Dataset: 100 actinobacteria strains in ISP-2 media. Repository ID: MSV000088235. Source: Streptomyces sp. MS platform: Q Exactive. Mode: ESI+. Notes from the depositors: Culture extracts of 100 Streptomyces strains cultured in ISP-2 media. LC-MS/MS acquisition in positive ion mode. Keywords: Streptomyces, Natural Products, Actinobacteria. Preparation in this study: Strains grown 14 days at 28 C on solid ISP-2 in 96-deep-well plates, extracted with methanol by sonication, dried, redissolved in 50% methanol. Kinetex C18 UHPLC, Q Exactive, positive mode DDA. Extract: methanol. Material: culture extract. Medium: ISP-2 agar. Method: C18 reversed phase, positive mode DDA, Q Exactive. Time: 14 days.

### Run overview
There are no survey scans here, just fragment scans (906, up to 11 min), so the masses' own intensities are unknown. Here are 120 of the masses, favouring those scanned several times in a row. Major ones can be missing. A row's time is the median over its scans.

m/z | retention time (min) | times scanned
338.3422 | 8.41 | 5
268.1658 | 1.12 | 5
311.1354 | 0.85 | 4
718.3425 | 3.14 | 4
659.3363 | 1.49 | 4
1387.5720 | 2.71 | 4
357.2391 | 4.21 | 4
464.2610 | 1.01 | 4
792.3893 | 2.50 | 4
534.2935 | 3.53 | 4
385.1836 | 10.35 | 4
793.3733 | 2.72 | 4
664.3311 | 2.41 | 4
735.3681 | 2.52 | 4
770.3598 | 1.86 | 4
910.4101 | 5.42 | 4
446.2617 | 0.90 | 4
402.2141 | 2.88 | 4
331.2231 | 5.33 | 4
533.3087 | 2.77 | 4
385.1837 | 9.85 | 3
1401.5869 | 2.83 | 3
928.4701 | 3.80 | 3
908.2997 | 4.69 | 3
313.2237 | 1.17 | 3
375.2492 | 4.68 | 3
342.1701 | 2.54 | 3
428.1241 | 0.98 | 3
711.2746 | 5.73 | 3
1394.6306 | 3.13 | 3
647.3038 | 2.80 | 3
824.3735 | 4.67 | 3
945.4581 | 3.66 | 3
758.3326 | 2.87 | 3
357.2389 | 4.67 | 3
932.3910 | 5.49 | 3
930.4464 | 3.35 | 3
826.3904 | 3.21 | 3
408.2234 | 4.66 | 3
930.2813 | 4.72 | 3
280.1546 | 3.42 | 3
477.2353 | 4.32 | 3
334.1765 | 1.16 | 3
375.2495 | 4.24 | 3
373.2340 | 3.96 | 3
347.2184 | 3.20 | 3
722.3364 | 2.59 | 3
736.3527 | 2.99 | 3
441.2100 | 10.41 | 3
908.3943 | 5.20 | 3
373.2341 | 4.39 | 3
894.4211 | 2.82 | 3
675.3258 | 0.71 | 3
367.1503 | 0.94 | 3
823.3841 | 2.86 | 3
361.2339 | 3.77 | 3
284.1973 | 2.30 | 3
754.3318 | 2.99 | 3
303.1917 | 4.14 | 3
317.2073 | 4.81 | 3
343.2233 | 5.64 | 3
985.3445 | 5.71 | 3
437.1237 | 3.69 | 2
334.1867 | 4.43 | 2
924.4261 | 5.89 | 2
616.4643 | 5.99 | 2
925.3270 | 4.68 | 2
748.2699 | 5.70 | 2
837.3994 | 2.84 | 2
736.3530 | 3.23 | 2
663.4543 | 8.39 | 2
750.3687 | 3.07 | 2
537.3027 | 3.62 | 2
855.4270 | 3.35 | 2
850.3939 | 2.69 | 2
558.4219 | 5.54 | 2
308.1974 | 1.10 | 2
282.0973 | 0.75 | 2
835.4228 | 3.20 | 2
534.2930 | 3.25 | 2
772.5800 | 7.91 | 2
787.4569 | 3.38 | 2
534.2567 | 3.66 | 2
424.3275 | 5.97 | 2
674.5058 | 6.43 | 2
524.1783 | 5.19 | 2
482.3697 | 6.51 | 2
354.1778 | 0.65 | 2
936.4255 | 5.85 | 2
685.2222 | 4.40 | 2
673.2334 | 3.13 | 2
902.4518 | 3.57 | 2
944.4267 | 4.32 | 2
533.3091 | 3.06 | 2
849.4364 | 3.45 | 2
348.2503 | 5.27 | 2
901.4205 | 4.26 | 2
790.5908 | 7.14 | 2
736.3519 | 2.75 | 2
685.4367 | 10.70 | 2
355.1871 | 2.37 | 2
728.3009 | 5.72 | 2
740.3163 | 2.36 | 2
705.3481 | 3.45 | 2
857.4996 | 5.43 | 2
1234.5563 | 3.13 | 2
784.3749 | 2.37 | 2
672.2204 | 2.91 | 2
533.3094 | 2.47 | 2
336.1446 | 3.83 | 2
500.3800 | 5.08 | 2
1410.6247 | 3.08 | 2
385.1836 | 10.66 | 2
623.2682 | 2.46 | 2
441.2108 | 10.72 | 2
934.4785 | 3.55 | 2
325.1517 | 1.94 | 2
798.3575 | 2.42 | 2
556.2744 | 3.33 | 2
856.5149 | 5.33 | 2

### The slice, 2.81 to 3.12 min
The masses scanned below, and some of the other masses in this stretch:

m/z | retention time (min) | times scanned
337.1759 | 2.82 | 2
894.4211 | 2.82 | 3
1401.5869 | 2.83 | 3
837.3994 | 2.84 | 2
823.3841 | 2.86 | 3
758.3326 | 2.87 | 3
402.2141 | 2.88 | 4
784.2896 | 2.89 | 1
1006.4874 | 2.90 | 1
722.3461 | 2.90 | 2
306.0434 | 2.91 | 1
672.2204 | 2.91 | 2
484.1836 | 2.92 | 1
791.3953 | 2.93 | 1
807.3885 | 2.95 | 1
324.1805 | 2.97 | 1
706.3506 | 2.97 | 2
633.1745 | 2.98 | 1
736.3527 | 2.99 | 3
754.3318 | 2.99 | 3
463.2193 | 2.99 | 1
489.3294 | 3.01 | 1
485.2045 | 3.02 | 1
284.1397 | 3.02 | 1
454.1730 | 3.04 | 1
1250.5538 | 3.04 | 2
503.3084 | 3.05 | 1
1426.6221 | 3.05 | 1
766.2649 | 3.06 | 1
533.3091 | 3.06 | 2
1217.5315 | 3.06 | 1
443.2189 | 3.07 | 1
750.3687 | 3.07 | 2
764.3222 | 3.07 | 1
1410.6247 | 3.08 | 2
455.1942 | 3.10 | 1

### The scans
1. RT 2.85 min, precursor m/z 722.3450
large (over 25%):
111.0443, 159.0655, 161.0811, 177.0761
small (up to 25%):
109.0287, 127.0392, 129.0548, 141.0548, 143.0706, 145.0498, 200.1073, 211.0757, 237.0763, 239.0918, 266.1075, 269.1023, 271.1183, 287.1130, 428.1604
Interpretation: Formula candidates: C33H58NO12P2+ 0.64. If right, neutral C33H57NO12P2, [M+H]+. Assuming C33H58NO12P2+: peaks explained: 428.1604 C16H32NO8P2+, 287.1130 C13H19O7+, 271.1183 C13H19O6+, 269.1023 C13H17O6+, 266.1075 C10H22NO3P2+, 239.0918 C12H15O5+, 237.0763 C12H13O5+, 211.0757 C14H11O2+, 200.1073 C13H14NO+, 177.0761 C7H13O5+, 161.0811 C7H13O4+, 159.0655 C7H11O4+, 145.0498 C6H9O4+, 143.0706 C7H11O3+, 141.0548 C7H9O3+, 129.0548 C6H9O3+, 127.0392 C6H7O3+, 111.0443 C6H7O2+, 109.0287 C6H5O2+. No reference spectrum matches.

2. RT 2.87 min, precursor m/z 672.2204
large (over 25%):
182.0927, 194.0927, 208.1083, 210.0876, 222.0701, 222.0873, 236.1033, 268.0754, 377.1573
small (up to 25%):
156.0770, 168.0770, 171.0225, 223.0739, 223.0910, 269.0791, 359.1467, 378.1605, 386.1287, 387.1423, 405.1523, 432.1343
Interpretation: No confident formula. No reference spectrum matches.

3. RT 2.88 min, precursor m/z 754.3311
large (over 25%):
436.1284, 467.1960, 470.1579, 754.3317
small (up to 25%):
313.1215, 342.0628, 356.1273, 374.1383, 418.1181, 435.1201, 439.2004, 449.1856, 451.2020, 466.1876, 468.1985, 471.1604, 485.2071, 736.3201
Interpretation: Formula candidates: C36H52NO16+ 0.43. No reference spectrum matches.

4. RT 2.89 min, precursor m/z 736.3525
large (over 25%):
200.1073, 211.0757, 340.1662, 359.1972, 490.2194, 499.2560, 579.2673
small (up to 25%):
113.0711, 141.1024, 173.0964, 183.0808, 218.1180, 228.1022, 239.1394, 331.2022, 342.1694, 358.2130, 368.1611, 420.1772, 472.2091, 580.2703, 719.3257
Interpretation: Tentative composition C33H50N7O12+. This ion alone may not settle the call.
Peaks: 719.3257 C33H47N6O12+ (loss of NH3) | 490.2194 C24H32N3O8+ | 472.2091 C24H30N3O7+ | 420.1772 C20H26N3O7+ | 358.2130 C20H28N3O3+ | 340.1662 C19H22N3O3+ | 331.2022 C19H27N2O3+ | 239.1394 C12H19N2O3+ | 228.1022 C14H14NO2+ | 218.1180 C13H16NO2+ | 211.0757 C14H11O2+ | 200.1073 C13H14NO+ | 183.0808 C13H11O+ | 173.0964 C12H13O+ | 141.1024 C7H13N2O+ | 113.0711 C5H9N2O+

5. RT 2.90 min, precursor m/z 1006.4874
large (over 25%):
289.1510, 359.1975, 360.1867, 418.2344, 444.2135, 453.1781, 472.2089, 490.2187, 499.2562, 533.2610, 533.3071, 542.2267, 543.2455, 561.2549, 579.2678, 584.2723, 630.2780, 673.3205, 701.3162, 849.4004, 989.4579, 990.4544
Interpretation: Precursor loses NH3 to 989.4579. No confident formula. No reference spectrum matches.

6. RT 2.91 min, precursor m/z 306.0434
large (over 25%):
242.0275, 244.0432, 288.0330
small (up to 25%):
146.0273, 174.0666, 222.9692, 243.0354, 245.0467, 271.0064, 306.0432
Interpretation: C14H12NO5S+; most likely C14H11NO5S as [M+H]+. No structure assigned.
Peaks: 306.0432 precursor | 288.0330 C14H10NO4S+ (loss of H2O) | 244.0432 C13H10NO2S+ (loss of CH2O3) | 243.0354 C13H9NO2S+• | 242.0275 C13H8NO2S+ (loss of CH2O2 + H2O)

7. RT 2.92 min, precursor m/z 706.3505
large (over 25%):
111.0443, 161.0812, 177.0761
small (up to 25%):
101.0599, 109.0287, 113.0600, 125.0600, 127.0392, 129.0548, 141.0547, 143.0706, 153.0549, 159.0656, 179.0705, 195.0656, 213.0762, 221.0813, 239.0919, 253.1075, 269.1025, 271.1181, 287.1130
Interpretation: Fragments with one fitting formula: 153.0549 C8H9O3+, 143.0706 C7H11O3+, 141.0547 C7H9O3+, 129.0548 C6H9O3+, 127.0392 C6H7O3+, 125.0600 C7H9O2+, 113.0600 C6H9O2+, 111.0443 C6H7O2+, 101.0599 C5H9O2+. Formula candidates: C29H56NO18+ 0.37. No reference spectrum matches.

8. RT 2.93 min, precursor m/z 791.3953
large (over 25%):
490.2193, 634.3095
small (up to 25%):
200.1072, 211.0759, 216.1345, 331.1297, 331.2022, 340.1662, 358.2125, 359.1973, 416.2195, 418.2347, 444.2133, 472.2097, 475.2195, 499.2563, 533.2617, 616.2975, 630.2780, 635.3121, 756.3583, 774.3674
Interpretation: Precursor loses NH3 to 774.3674, H2O + NH3 to 756.3583. No confident formula. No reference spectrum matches.

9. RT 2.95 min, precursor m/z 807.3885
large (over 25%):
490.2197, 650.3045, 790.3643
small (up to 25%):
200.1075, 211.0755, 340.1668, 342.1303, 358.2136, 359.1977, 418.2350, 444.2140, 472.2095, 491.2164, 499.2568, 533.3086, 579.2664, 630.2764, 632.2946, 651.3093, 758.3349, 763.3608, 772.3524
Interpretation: Precursor loses NH3 to 790.3643, H2O + NH3 to 772.3524. No confident formula. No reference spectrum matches.

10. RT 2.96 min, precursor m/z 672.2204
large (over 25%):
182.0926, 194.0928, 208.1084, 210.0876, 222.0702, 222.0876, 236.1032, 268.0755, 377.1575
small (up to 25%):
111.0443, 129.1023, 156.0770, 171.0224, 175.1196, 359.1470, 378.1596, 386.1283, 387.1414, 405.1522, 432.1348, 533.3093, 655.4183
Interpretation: Fragments with one fitting formula: 129.1023 C6H13N2O+, 111.0443 C6H7O2+. Formula candidates: C24H34N9O14+ 0.09. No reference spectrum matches.

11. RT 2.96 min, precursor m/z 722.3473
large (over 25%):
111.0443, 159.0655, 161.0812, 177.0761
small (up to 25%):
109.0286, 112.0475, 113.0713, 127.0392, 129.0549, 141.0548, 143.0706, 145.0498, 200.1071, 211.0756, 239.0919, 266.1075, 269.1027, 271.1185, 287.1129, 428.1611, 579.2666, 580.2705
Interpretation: Fragments with one fitting formula: 143.0706 C7H11O3+, 141.0548 C7H9O3+, 129.0549 C6H9O3+, 127.0392 C6H7O3+, 113.0713 C5H9N2O+, 111.0443 C6H7O2+, 109.0286 C6H5O2+. No confident formula. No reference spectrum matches.

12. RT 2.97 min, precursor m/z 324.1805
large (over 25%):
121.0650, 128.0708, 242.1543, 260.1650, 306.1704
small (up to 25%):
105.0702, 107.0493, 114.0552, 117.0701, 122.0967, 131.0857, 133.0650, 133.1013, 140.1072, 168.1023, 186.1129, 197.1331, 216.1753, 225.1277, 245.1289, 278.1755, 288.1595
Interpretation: C17H26NO5+; most likely C17H25NO5 as [M+H]+. No structure assigned.
Peaks: 306.1704 C17H24NO4+ (loss of H2O) | 288.1595 C17H22NO3+ (loss of 2 H2O) | 278.1755 C16H24NO3+ (loss of CH2O2) | 260.1650 C16H22NO2+ (loss of CH2O2 + H2O) | 242.1543 C16H20NO+ | 225.1277 C16H17O+ | 216.1753 C15H22N+ | 197.1331 C15H17+ | 186.1129 C9H16NO3+ | 168.1023 C9H14NO2+ | 140.1072 C8H14NO+ | 133.1013 C10H13+ | 133.0650 C9H9O+ | 131.0857 C10H11+ | 128.0708 C6H10NO2+ | 122.0967 C8H12N+ | 121.0650 C8H9O+ | 117.0701 C9H9+ | 114.0552 C5H8NO2+ | 107.0493 C7H7O+ | 105.0702 C8H9+

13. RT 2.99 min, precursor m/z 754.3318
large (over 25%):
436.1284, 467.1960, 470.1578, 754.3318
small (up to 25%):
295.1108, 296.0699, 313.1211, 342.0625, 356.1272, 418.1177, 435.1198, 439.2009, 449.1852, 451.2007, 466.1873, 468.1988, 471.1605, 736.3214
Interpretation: Precursor loses H2O to 736.3214. Formula candidates: C36H52NO16+ 0.32; C42H48N3O10+ 0.08. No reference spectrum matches.

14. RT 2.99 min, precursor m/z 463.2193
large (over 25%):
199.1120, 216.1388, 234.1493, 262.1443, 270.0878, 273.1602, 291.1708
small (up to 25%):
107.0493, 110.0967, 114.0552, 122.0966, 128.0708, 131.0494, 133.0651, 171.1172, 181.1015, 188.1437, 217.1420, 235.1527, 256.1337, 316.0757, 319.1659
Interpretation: Fragments with one fitting formula: 171.1172 C13H15+, 128.0708 C6H10NO2+, 122.0966 C8H12N+, 114.0552 C5H8NO2+, 110.0967 C7H12N+, 107.0493 C7H7O+. Formula candidates: C22H31N4O7+ 0.25. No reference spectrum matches.

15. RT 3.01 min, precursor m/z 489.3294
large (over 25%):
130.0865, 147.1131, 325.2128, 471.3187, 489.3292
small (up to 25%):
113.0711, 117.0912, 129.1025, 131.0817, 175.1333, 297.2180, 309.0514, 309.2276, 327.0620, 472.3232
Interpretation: C23H45N4O7+; most likely C23H44N4O7 as [M+H]+. No structure assigned. This scan alone may not settle the call.
Peaks: 489.3292 precursor | 471.3187 C23H43N4O6+ (loss of H2O) | 325.2128 C17H29N2O4+ | 297.2180 C16H29N2O3+ | 175.1333 C9H19O3+ | 147.1131 C6H15N2O2+ | 131.0817 C5H11N2O2+ | 130.0865 C6H12NO2+ | 129.1025 C6H13N2O+ | 117.0912 C6H13O2+ | 113.0711 C5H9N2O+

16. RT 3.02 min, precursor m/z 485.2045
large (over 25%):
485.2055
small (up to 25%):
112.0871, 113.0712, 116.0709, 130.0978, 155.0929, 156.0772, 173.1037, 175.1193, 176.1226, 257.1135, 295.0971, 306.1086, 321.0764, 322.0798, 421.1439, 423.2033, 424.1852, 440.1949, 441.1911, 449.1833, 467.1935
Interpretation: Tentative composition C24H29N4O7+. This scan alone may not settle the call.
Peaks: 485.2055 precursor | 467.1935 C24H27N4O6+ (loss of H2O) | 449.1833 C24H25N4O5+ (loss of 2 H2O) | 441.1911 C23H27N3O6+• | 424.1852 C23H26N3O5+ (loss of CH3NO2) | 423.2033 C23H27N4O4+ (loss of CH2O3) | 321.0764 C19H13O5+ | 306.1086 C14H16N3O5+ | 295.0971 C18H15O4+ | 257.1135 C11H17N2O5+ | 175.1193 C6H15N4O2+ | 173.1037 C6H13N4O2+ | 156.0772 C6H10N3O2+ | 155.0929 C6H11N4O+ | 130.0978 C5H12N3O+ | 116.0709 C5H10NO2+ | 113.0712 C5H9N2O+ | 112.0871 C5H10N3+

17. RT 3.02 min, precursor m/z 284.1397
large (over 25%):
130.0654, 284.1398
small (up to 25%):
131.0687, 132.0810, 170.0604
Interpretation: C16H17N3O2, seen as [M+H]+. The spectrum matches cyclo(L-Trp-L-Pro), O=C1NC(Cc2c[nH]c3ccccc23)C(=O)N2CCCC12 (MSI level 2).
Peaks: 284.1398 precursor | 170.0604 C11H8NO+ | 132.0810 C9H10N+ | 130.0654 C9H8N+ indolylmethyl (quinolinium)

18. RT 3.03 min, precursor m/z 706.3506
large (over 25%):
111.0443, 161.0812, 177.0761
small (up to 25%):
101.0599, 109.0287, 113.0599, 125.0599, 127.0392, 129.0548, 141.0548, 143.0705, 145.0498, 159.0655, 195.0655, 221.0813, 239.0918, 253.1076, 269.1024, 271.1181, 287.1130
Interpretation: Fragments with one fitting formula: 143.0705 C7H11O3+, 141.0548 C7H9O3+, 129.0548 C6H9O3+, 127.0392 C6H7O3+, 113.0599 C6H9O2+, 111.0443 C6H7O2+, 109.0287 C6H5O2+, 101.0599 C5H9O2+. Formula candidates: C29H56NO18+ 0.36. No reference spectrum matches.

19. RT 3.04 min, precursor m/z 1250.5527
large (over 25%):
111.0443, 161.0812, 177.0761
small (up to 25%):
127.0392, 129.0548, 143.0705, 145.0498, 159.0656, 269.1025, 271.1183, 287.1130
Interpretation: Fragments with one fitting formula: 143.0705 C7H11O3+, 129.0548 C6H9O3+, 127.0392 C6H7O3+, 111.0443 C6H7O2+. No confident formula. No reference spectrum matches.

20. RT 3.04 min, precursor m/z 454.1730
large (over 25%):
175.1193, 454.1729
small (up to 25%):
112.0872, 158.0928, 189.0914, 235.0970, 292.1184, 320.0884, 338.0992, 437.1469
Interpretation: No confident formula. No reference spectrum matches.

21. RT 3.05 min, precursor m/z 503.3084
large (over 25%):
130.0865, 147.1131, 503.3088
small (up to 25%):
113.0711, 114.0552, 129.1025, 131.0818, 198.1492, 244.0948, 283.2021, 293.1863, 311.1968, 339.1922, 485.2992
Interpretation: Tentative composition C23H43N4O8+.
Peaks: 503.3088 precursor | 485.2992 C23H41N4O7+ (loss of H2O) | 339.1922 C17H27N2O5+ | 311.1968 C16H27N2O4+ | 293.1863 C16H25N2O3+ | 283.2021 C15H27N2O3+ | 198.1492 C11H20NO2+ | 147.1131 C6H15N2O2+ | 131.0818 C5H11N2O2+ | 130.0865 C6H12NO2+ | 129.1025 C6H13N2O+ | 114.0552 C5H8NO2+ | 113.0711 C5H9N2O+

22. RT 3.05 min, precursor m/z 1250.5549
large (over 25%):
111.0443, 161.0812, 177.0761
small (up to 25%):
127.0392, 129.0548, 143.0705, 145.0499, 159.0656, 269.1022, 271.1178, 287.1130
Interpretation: Fragments with one fitting formula: 143.0705 C7H11O3+, 129.0548 C6H9O3+, 127.0392 C6H7O3+, 111.0443 C6H7O2+. No confident formula. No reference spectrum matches.

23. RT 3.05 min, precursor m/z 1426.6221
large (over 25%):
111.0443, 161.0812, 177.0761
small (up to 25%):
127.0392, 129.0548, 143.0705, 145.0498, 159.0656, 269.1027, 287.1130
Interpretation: Fragments with one fitting formula: 129.0548 C6H9O3+, 127.0392 C6H7O3+, 111.0443 C6H7O2+. No confident formula. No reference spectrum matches.

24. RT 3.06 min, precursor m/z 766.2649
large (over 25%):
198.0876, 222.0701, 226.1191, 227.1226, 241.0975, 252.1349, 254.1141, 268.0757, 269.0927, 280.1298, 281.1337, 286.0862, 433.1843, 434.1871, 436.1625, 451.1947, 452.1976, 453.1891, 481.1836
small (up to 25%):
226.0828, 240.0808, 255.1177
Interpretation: No confident formula. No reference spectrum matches.

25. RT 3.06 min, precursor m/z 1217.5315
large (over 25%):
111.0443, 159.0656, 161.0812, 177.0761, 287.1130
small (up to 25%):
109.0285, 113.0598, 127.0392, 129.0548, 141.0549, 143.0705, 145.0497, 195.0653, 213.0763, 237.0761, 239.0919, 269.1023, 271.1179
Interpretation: Fragments with one fitting formula: 143.0705 C7H11O3+, 129.0548 C6H9O3+, 127.0392 C6H7O3+, 111.0443 C6H7O2+. No confident formula. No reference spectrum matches.

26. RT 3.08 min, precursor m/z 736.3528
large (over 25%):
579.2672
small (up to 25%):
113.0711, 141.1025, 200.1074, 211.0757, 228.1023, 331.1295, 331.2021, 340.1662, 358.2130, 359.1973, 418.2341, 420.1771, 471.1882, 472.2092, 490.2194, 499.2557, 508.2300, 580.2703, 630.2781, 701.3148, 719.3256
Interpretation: Precursor loses NH3 to 719.3256. Fragments with one fitting formula: 141.1025 C7H13N2O+, 113.0711 C5H9N2O+. No confident formula. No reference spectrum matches.

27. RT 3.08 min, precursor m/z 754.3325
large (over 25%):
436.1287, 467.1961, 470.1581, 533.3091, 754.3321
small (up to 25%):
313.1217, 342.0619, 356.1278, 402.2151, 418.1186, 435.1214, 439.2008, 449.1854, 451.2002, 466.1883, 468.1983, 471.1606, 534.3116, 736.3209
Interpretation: Precursor loses H2O to 736.3209. Formula candidates: C42H48N3O10+ 0.14. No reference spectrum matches.

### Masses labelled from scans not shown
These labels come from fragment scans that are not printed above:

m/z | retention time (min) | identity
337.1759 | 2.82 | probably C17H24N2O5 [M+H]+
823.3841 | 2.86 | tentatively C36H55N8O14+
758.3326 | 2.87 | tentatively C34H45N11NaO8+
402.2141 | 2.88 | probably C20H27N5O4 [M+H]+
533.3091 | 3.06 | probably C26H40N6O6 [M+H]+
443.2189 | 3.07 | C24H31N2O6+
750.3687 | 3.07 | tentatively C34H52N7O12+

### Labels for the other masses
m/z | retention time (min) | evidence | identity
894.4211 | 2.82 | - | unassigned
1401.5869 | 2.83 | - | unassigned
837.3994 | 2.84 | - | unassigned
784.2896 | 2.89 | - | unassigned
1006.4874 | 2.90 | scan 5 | unassigned
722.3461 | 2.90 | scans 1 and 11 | unassigned
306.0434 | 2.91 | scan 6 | probably C14H11NO5S [M+H]+
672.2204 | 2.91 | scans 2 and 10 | unassigned
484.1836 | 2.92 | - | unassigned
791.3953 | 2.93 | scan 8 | unassigned
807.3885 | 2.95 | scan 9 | unassigned
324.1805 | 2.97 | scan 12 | probably C17H25NO5 [M+H]+
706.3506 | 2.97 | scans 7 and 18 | unassigned
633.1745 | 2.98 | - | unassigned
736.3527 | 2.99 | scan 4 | tentatively C33H50N7O12+
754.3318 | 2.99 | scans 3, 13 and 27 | unassigned
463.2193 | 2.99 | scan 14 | unassigned
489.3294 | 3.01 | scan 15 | probably C23H44N4O7 [M+H]+
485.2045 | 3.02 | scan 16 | tentatively C24H29N4O7+
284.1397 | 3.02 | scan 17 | putatively cyclo(L-Trp-L-Pro), C16H17N3O2 [M+H]+
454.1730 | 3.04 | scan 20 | unassigned
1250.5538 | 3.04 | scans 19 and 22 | unassigned
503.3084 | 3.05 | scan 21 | tentatively C23H43N4O8+
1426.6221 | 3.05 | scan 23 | unassigned
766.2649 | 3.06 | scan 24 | unassigned
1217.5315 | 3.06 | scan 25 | unassigned
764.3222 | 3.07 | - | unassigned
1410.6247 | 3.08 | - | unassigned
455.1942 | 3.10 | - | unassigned